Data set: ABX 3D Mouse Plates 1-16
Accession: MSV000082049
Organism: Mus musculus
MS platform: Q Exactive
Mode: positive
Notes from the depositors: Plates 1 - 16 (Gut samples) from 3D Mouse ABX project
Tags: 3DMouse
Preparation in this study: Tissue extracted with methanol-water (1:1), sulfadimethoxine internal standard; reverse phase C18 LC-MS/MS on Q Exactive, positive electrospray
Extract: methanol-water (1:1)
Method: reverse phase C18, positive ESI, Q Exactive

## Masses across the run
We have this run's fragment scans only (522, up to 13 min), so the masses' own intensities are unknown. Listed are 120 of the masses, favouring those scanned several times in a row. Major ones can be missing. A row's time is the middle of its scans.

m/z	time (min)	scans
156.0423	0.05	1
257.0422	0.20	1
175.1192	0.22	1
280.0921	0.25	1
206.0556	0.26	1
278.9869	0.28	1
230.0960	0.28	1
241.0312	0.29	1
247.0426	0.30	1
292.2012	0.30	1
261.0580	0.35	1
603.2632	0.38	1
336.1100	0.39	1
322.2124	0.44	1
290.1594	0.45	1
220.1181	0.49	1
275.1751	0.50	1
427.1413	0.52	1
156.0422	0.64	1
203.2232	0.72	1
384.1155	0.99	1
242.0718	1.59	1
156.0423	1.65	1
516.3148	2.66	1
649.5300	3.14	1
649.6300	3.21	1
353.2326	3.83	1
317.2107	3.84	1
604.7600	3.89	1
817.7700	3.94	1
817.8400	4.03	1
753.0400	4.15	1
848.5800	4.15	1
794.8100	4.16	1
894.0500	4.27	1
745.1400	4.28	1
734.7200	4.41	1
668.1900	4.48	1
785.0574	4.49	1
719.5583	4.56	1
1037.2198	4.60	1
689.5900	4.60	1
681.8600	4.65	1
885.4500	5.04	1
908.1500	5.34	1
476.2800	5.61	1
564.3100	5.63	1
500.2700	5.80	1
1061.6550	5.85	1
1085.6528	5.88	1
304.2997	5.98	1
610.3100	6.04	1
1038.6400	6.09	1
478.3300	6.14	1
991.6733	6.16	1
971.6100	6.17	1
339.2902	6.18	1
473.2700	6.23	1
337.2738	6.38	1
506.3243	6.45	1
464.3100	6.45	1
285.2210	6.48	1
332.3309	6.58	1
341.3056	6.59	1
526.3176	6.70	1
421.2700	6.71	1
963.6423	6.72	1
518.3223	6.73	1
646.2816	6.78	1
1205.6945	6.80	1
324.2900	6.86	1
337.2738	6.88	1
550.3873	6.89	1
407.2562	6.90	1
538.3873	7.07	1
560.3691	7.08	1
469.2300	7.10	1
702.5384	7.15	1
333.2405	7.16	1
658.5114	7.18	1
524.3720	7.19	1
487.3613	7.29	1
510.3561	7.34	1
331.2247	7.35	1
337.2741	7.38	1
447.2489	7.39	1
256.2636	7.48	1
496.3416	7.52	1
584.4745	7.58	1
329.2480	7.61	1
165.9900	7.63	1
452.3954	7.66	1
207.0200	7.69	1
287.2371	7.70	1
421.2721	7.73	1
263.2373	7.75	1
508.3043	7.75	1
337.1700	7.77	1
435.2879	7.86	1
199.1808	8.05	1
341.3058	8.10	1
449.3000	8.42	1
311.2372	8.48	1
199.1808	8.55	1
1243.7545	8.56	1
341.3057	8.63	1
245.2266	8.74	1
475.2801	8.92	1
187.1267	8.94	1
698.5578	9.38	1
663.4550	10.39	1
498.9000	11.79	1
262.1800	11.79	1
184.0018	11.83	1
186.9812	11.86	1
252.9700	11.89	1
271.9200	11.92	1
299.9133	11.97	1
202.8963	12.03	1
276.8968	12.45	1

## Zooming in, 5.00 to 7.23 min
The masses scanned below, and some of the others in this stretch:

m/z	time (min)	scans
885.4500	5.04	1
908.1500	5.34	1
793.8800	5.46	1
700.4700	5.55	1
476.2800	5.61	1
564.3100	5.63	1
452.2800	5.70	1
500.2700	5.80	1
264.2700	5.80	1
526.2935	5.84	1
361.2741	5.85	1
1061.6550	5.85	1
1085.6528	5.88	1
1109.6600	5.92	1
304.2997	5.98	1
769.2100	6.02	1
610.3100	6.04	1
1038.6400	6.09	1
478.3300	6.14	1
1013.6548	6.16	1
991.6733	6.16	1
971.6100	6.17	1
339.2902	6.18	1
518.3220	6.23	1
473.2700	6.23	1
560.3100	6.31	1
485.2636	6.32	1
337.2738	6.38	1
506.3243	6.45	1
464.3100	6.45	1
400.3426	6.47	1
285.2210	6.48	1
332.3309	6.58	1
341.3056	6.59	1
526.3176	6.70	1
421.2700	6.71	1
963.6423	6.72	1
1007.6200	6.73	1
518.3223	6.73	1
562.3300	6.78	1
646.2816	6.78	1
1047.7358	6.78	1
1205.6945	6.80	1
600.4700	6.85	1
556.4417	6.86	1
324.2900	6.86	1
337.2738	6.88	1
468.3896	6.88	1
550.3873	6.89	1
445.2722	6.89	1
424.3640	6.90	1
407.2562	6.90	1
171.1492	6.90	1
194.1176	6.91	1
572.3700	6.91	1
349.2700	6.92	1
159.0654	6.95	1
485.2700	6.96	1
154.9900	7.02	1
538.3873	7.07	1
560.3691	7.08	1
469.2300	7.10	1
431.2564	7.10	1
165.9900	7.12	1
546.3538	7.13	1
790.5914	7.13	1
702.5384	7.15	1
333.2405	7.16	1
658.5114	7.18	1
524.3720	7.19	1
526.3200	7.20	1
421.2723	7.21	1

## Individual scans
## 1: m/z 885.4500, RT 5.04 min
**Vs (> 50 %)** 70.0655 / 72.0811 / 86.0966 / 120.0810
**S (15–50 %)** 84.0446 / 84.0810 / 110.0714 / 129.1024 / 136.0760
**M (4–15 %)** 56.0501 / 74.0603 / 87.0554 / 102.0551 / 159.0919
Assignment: Fragments with one fitting formula: 159.0919 C10H11N2+, 136.0760 C8H10NO+, 129.1024 C6H13N2O+, 120.0810 C8H10N+, 110.0714 C5H8N3+, 102.0551 C4H8NO2+, 87.0554 C3H7N2O+, 86.0966 C5H12N+, 84.0810 C5H10N+, 84.0446 C4H6NO+, 74.0603 C3H8NO+, 72.0811 C4H10N+, 70.0655 C4H8N+, 56.0501 C3H6N+. Commonly read as 136.0760 (tyrosine immonium), 120.0810 (phenylalanine immonium), 110.0714 (histidine immonium), though other structures fit.

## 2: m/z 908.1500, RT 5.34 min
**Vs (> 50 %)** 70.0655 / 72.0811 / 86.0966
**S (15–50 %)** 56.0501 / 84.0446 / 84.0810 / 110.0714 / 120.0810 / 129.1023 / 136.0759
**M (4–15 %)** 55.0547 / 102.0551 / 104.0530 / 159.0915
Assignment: Fragments with one fitting formula: 159.0915 C10H11N2+, 136.0759 C8H10NO+, 129.1023 C6H13N2O+, 120.0810 C8H10N+, 110.0714 C5H8N3+, 102.0551 C4H8NO2+, 86.0966 C5H12N+, 84.0810 C5H10N+, 84.0446 C4H6NO+, 72.0811 C4H10N+, 70.0655 C4H8N+, 56.0501 C3H6N+, 55.0547 C4H7+. Commonly read as 136.0759 (tyrosine immonium), 120.0810 (phenylalanine immonium), 110.0714 (histidine immonium), though other structures fit.

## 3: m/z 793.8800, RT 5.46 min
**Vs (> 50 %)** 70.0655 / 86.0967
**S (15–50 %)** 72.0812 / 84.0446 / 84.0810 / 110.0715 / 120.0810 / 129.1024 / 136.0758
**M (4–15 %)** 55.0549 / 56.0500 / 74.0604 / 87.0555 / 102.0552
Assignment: Fragments with one fitting formula: 136.0758 C8H10NO+, 129.1024 C6H13N2O+, 120.0810 C8H10N+, 110.0715 C5H8N3+, 102.0552 C4H8NO2+, 87.0555 C3H7N2O+, 86.0967 C5H12N+, 84.0810 C5H10N+, 84.0446 C4H6NO+, 74.0604 C3H8NO+, 72.0812 C4H10N+, 70.0655 C4H8N+, 56.0500 C3H6N+, 55.0549 C4H7+. Commonly read as 136.0758 (tyrosine immonium), 120.0810 (phenylalanine immonium), 110.0715 (histidine immonium), though other structures fit.

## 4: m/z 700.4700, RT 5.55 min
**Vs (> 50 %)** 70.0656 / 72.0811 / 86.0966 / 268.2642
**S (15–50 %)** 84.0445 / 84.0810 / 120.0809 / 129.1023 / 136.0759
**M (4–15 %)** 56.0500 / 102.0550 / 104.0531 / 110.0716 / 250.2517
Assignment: Candidate ion formulas, none certain: C43H62N3O5+ 0.13. Fragments with one fitting formula: 136.0759 C8H10NO+, 129.1023 C6H13N2O+, 120.0809 C8H10N+, 110.0716 C5H8N3+, 102.0550 C4H8NO2+, 86.0966 C5H12N+, 84.0810 C5H10N+, 84.0445 C4H6NO+, 72.0811 C4H10N+, 70.0656 C4H8N+, 56.0500 C3H6N+. Commonly read as 136.0759 (tyrosine immonium), 120.0809 (phenylalanine immonium), 86.0966 (leucine or isoleucine immonium), though other structures fit.

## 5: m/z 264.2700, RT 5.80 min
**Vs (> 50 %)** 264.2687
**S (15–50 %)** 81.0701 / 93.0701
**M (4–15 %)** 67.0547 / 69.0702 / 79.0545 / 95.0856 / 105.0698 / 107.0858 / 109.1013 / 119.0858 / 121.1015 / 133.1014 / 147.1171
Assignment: Ion formula probably C18H34N+. Confidence 0.72.
Peak assignments: 67.0547 C5H7+ | 69.0702 C5H9+ | 79.0545 C6H7+ | 81.0701 C6H9+ | 93.0701 C7H9+ | 95.0856 C7H11+ | 105.0698 C8H9+ | 107.0858 C8H11+ | 109.1013 C8H13+ | 119.0858 C9H11+ | 121.1015 C9H13+ | 133.1014 C10H13+ | 264.2687 precursor

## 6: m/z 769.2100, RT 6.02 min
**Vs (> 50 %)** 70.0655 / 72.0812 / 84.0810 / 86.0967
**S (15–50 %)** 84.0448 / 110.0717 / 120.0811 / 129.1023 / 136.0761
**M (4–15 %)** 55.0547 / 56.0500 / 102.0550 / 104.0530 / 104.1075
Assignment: Fragments with one fitting formula: 136.0761 C8H10NO+, 129.1023 C6H13N2O+, 120.0811 C8H10N+, 110.0717 C5H8N3+, 104.1075 C5H14NO+, 102.0550 C4H8NO2+, 86.0967 C5H12N+, 84.0810 C5H10N+, 84.0448 C4H6NO+, 72.0812 C4H10N+, 70.0655 C4H8N+, 56.0500 C3H6N+, 55.0547 C4H7+. Commonly read as 136.0761 (tyrosine immonium), 120.0811 (phenylalanine immonium), 110.0717 (histidine immonium), though other structures fit.

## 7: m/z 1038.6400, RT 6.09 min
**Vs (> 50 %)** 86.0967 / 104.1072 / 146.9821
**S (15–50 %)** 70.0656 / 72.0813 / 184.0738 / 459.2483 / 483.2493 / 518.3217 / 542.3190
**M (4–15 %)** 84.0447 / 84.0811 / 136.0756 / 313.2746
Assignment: Fragments with one fitting formula: 136.0756 C8H10NO+, 104.1072 C5H14NO+, 86.0967 C5H12N+, 84.0811 C5H10N+, 84.0447 C4H6NO+, 72.0813 C4H10N+, 70.0656 C4H8N+. Commonly read as 104.1072 (choline), 70.0656 (proline immonium), though other structures fit.

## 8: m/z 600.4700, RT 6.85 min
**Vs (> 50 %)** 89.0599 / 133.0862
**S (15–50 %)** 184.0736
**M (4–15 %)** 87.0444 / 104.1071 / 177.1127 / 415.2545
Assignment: [M+NH4]+ of C30H62O10; probably Polidocanol, CCCCCCCCCCCCOCCOCCOCCOCCOCCOCCOCCOCCOCCO or a near isomer. Confidence 0.86.
Peak assignments: 87.0444 C4H7O2+ | 89.0599 C4H9O2+ | 133.0862 C6H13O3+ | 177.1127 C8H17O4+ | 415.2545 C18H39O10+

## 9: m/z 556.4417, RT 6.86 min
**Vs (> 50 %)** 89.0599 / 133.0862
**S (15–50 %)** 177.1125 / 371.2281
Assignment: [M+NH4]+ of C28H58O9; probably Octaethylene glycol monododecyl ether, CCCCCCCCCCCCOCCOCCOCCOCCOCCOCCOCCOCCO or a near isomer. Confidence 0.74. Likely class: Organooxygen compounds.
Peak assignments: 89.0599 C4H9O2+ | 133.0862 C6H13O3+ | 177.1125 C8H17O4+ | 371.2281 C16H35O9+

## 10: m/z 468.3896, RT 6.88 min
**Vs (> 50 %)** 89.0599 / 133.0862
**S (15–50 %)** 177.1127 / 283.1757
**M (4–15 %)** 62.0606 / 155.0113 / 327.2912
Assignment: C24H54NO7+; most likely C24H50O7 as [M+NH4]+. No structure assigned. Confidence 0.89.
Possible structures for C24H50O7 [M+NH4]+ (probability): Hexaethylene glycol monododecyl ether, CCCCCCCCCCCCOCCOCCOCCOCCOCCOCCO, p=0.15 | CCCCCCCCCCC(C)OCCOCCOCCOCCOCCOCCO (in silico), p=0.05 | CCCCCCCC(CCCC)OCCOCCOCCOCCOCCOCCO, p=0.04 | not listed, p=0.76
Peak assignments: 283.1757 C12H27O7+

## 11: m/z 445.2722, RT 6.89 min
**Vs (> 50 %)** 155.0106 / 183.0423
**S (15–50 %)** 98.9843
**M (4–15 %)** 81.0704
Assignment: Candidate ion formulas, none certain: C23H42O6P+ 0.72; C28H38NaO3+ 0.10; C25H42KO4+ 0.09. If right, neutral C23H41O6P, [M+H]+. Assuming C23H42O6P+: assigned ions: 183.0423 C5H12O5P+, 155.0106 C3H8O5P+, 98.9843 H4O4P+, 81.0704 C6H9+.

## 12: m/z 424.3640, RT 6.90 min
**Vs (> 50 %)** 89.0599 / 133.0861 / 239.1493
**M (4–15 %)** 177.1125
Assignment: [M+NH4]+ of C22H46O6; probably Laureth-5, CCCCCCCCCCCCOCCOCCOCCOCCOCCO or a near isomer. Confidence 0.77. Likely class: Organooxygen compounds.
Possible structures for C22H46O6 [M+NH4]+ (probability): Laureth-5, CCCCCCCCCCCCOCCOCCOCCOCCOCCO, p=0.48 | CCCCCCCCCCC(C)OCCOCCOCCOCCOCCO, p=0.17 | CCCCCCCCCC(CC)OCCOCCOCCOCCOCCO, p=0.09 | CCCCCCCC(CCCC)OCCOCCOCCOCCOCCO, p=0.04 | not listed, p=0.22
Peak assignments: 239.1493 C10H23O6+

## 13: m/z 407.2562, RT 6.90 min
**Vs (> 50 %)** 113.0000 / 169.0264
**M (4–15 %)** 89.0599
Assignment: C20H40O6P+; most likely C20H39O6P as [M+H]+. No structure assigned. Confidence 0.80.
Possible structures (probability): CCCCCCCCCCCCCCCC(=O)OCC1COP(=O)(OC)O1 as [M+H]+ (in silico), p=0.16 | CCCCCCCCCCCCCCCC(=O)OCC(O)COP(=O)(O)OC as [M+H-H2O]+, p=0.09 | not listed, p=0.75
Peak assignments: 89.0599 C4H9O2+ | 113.0000 CH6O4P+ | 169.0264 C4H10O5P+

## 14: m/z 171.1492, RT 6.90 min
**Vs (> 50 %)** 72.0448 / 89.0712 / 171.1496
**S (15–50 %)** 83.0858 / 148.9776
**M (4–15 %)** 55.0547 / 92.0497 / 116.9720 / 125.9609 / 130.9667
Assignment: [M+H]+ of C9H18N2O; best candidate, uncertain: 3-Cyclohexyl-1,1-dimethylurea, CN(C)C(=O)NC1CCCCC1. Confidence 0.58.
Possible structures for C9H18N2O [M+H]+ (probability): 3-Cyclohexyl-1,1-dimethylurea, CN(C)C(=O)NC1CCCCC1, p=0.58 | not listed, p=0.42
Peak assignments: 55.0547 C4H7+ | 72.0448 C3H6NO+ (C6H13N lost) | 83.0858 C6H11+ (C3H8N2O lost) | 89.0712 C3H9N2O+ (C6H10 lost) | 92.0497 C6H6N+ | 171.1496 precursor

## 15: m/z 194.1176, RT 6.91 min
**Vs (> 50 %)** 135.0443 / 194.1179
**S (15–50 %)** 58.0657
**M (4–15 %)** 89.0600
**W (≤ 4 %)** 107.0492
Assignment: [M]+ of C11H16NO2; best candidate, uncertain: (4-carboxyphenyl)methyl-trimethylazanium, C[N+](C)(C)Cc1ccc(C(=O)O)cc1. Confidence 0.57.
Possible structures for C11H16NO2 [M]+ (probability): (4-carboxyphenyl)methyl-trimethylazanium, C[N+](C)(C)Cc1ccc(C(=O)O)cc1, p=0.57 | (3-carboxyphenyl)methyl-trimethylazanium, C[N+](C)(C)Cc1cccc(C(=O)O)c1, p=0.06 | not listed, p=0.37
Peak assignments: 58.0657 C3H8N+ | 107.0492 C7H7O+ (C4H9NO lost) | 135.0443 C8H7O2+ (C3H9N lost) | 194.1179 precursor

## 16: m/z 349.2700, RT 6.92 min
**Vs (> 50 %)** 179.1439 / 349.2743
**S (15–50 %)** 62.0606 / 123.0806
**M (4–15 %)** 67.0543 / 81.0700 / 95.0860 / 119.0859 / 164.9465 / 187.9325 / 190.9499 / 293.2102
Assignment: Candidate ion formulas, none certain: C17H37N2O5+ 0.26. Fragments with one fitting formula: 123.0806 C8H11O+, 119.0859 C9H11+, 95.0860 C7H11+, 81.0700 C6H9+, 67.0543 C5H7+, 62.0606 C2H8NO+.

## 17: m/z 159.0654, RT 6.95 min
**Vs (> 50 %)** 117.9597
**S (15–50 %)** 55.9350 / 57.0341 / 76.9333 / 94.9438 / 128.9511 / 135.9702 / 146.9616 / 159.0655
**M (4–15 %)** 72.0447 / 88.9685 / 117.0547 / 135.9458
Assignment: C7H11O4+; most likely C7H10O4 as [M+H]+. No structure assigned.

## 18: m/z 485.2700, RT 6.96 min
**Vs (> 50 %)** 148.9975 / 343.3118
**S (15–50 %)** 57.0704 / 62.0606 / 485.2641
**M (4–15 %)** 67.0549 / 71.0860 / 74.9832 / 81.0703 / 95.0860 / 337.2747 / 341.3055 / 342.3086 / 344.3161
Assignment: Fragments with one fitting formula: 95.0860 C7H11+, 81.0703 C6H9+, 71.0860 C5H11+, 67.0549 C5H7+, 62.0606 C2H8NO+, 57.0704 C4H9+.

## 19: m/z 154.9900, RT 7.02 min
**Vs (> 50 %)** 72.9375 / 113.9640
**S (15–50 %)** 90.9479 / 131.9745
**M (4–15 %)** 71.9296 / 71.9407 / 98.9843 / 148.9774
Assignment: Reads as inorganic or metal-containing ion. Confidence 0.80.

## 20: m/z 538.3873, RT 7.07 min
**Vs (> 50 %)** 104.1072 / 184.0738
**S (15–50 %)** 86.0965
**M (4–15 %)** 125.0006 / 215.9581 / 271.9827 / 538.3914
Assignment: Lipid: LPC 19:0 (C27H56NO7P, [M+H]+).
Peak assignments: 86.0965 C5H12N+ | 104.1072 C5H14NO+ | 125.0006 C2H6O4P+ | 184.0738 C5H15NO4P+ | 538.3914 precursor

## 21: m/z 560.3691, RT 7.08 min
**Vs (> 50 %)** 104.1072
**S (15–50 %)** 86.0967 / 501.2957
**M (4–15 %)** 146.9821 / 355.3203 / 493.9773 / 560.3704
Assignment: Elutes with scan 20, and together they fit one molecule, C27H56NO7P, as [M+H]+ there and [M+Na]+ here. Likely the lipid LPC 19:0 (C27H56NO7P, [M+Na]+). Confidence 0.89.
Peak assignments: 86.0967 C5H12N+ | 104.1072 C5H14NO+ | 146.9821 C2H5NaO4P+ | 355.3203 C22H43O3+ | 501.2957 C24H47NaO7P+ (C3H9N lost) | 560.3704 precursor

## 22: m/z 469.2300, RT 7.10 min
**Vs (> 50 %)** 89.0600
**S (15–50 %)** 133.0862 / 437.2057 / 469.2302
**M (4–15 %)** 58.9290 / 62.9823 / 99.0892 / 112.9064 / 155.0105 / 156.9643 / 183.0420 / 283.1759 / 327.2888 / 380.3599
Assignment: Fragments with one fitting formula: 133.0862 C6H13O3+, 89.0600 C4H9O2+. Commonly read as 133.0862 (polyethylene glycol unit), 89.0600 (polyethylene glycol unit), though other structures fit.

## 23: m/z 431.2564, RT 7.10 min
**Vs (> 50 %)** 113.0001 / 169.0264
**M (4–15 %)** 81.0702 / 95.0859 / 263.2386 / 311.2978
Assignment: Ion formula probably C22H40O6P+. Another ion of the same compound would help confirm this. Confidence 0.63.
Peak assignments: 81.0702 C6H9+ | 95.0859 C7H11+ | 113.0001 CH6O4P+ | 169.0264 C4H10O5P+

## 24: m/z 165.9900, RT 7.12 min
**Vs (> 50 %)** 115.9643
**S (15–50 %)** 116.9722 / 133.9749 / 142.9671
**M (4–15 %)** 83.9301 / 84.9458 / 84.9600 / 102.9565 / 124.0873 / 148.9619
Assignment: Reads as inorganic or metal-containing ion. Confidence 0.80.

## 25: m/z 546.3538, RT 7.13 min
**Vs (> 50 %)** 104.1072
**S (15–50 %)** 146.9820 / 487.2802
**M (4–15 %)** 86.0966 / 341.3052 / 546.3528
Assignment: C26H54NNaO7P+; most likely C26H54NO7P as [M+Na]+. No structure assigned. Confidence 0.98. Likely class: Glycerophospholipids.
Peak assignments: 86.0966 C5H12N+ | 104.1072 C5H14NO+ | 146.9820 C2H5NaO4P+ | 341.3052 C21H41O3+ | 487.2802 C23H45NaO7P+ (C3H9N lost) | 546.3528 precursor

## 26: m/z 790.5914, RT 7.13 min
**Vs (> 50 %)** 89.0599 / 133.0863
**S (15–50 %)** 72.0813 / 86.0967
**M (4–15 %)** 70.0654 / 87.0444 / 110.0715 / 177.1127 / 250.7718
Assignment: Ion formula probably C39H84NO14+. Confidence 0.58.
Peak assignments: 87.0444 C4H7O2+ | 89.0599 C4H9O2+ | 133.0863 C6H13O3+ | 177.1127 C8H17O4+

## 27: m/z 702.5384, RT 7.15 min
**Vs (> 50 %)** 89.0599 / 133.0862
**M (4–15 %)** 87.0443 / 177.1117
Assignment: Ion formula probably C35H76NO12+. Confidence 0.58.
Possible structures for C35H72O12 [M+NH4]+ (probability): CCCCCCCCCCCCCOCCOCCOCCOCCOCCOCCOCCOCCOCCOCCOCCO, p=0.41 | not listed, p=0.59
Peak assignments: 87.0443 C4H7O2+ | 89.0599 C4H9O2+ | 133.0862 C6H13O3+ | 177.1117 C8H17O4+

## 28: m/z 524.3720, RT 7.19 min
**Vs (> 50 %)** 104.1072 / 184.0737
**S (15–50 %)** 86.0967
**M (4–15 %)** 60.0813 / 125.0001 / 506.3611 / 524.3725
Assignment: Comes out with scan 25, and the two masses fit one molecule, C26H54NO7P, as [M+Na]+ there and [M+H]+ here. lysophosphatidylcholine; LPC 18:0; C26H54NO7P; [M+H]+.
Peak assignments: 60.0813 C3H10N+ | 86.0967 C5H12N+ | 104.1072 C5H14NO+ | 125.0001 C2H6O4P+ | 184.0737 C5H15NO4P+ | 506.3611 C26H53NO6P+ (H2O lost) | 524.3725 precursor

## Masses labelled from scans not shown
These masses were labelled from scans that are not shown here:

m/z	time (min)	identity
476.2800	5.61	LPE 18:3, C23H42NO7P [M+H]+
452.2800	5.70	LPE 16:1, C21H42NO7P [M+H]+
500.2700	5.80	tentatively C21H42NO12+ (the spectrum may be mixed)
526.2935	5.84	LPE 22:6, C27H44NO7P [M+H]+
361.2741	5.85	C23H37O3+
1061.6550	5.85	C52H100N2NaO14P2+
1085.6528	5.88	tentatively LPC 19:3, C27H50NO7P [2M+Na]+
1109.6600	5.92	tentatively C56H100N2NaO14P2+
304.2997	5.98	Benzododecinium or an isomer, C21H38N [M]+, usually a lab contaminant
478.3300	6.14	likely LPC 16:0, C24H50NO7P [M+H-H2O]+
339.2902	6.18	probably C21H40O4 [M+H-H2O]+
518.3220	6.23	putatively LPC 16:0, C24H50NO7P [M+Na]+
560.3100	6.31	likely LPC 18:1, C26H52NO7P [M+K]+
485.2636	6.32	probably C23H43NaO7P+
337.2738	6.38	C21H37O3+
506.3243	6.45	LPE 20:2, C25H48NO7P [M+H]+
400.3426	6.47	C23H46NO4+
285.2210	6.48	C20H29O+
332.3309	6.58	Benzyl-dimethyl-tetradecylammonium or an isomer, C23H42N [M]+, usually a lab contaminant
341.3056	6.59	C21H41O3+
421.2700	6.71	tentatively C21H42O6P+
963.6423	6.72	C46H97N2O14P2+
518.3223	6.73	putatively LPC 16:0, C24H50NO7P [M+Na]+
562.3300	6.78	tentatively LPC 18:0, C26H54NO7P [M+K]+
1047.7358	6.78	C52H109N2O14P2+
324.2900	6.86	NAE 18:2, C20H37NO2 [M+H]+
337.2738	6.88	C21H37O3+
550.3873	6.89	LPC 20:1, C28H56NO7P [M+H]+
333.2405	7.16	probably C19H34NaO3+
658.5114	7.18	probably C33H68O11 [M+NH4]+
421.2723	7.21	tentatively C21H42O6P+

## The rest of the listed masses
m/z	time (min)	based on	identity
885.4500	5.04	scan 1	unknown
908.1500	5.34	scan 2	unknown
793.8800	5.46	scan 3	unknown
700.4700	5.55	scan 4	unknown
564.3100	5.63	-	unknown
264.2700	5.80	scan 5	tentatively C18H34N+
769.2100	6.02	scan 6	unknown
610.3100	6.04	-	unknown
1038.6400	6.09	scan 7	unknown
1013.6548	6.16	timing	probably [2M+Na]+ of the molecule that gives 518.3220 (putatively LPC 16:0)
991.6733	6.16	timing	probably [2M+H]+ of the molecule that gives 518.3220 (putatively LPC 16:0)
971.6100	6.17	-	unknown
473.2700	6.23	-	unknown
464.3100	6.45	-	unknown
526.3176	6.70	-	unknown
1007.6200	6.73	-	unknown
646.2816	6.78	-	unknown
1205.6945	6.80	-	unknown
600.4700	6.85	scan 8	likely Polidocanol or an isomer, C30H62O10 [M+NH4]+, usually a lab contaminant
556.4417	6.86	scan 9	likely Octaethylene glycol monododecyl ether or an isomer, C28H58O9 [M+NH4]+, usually a lab contaminant
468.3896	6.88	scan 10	probably C24H50O7 [M+NH4]+, in a PEG-type series, so probably a contaminant
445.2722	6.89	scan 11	unknown
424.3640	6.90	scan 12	likely Laureth-5 or an isomer, C22H46O6 [M+NH4]+, usually a lab contaminant
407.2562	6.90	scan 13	probably C20H39O6P [M+H]+
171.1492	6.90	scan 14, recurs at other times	tentatively 3-Cyclohexyl-1,1-dimethylurea, C9H18N2O [M+H]+ (perhaps background, or a peak's tail)
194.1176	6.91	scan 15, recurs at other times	tentatively (4-carboxyphenyl)methyl-trimethylazanium, C11H16NO2 [M]+, usually a lab contaminant (perhaps background, or a peak's tail)
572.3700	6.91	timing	probably [M+Na]+ of the molecule that gives 550.3873 (LPC 20:1)
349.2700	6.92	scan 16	unknown
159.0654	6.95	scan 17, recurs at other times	probably C7H10O4 [M+H]+ (perhaps background, or a peak's tail)
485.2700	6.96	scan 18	unknown
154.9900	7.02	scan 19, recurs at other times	probably an inorganic or metal-containing ion (perhaps background, or a peak's tail)
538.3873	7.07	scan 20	LPC 19:0, C27H56NO7P [M+H]+
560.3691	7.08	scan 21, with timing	probably [M+Na]+ of the molecule that gives 538.3873 (LPC 19:0)
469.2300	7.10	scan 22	unknown
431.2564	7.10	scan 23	tentatively C22H40O6P+
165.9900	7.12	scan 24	probably an inorganic or metal-containing ion
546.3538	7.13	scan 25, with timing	probably [M+Na]+ of the molecule that gives 524.3720 (LPC 18:0)
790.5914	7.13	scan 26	tentatively C39H84NO14+
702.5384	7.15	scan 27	tentatively C35H76NO12+
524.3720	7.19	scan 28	LPC 18:0, C26H54NO7P [M+H]+
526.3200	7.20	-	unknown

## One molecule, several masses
- At 6.23 min, 3 masses probably come from one molecule, putatively LPC 16:0 (C24H50NO7P): 518.3220 [M+Na]+, 991.6733 [2M+H]+ and 1013.6548 [2M+Na]+.
- At 6.89 min, 2 masses probably come from one molecule, LPC 20:1 (C28H56NO7P): 550.3873 [M+H]+ and 572.3700 [M+Na]+.
- At 7.07 min, 2 masses probably come from one molecule, LPC 19:0 (C27H56NO7P): 538.3873 [M+H]+ and 560.3691 [M+Na]+.
- At 7.19 min, 2 masses probably come from one molecule, LPC 18:0 (C26H54NO7P): 524.3720 [M+H]+ and 546.3538 [M+Na]+.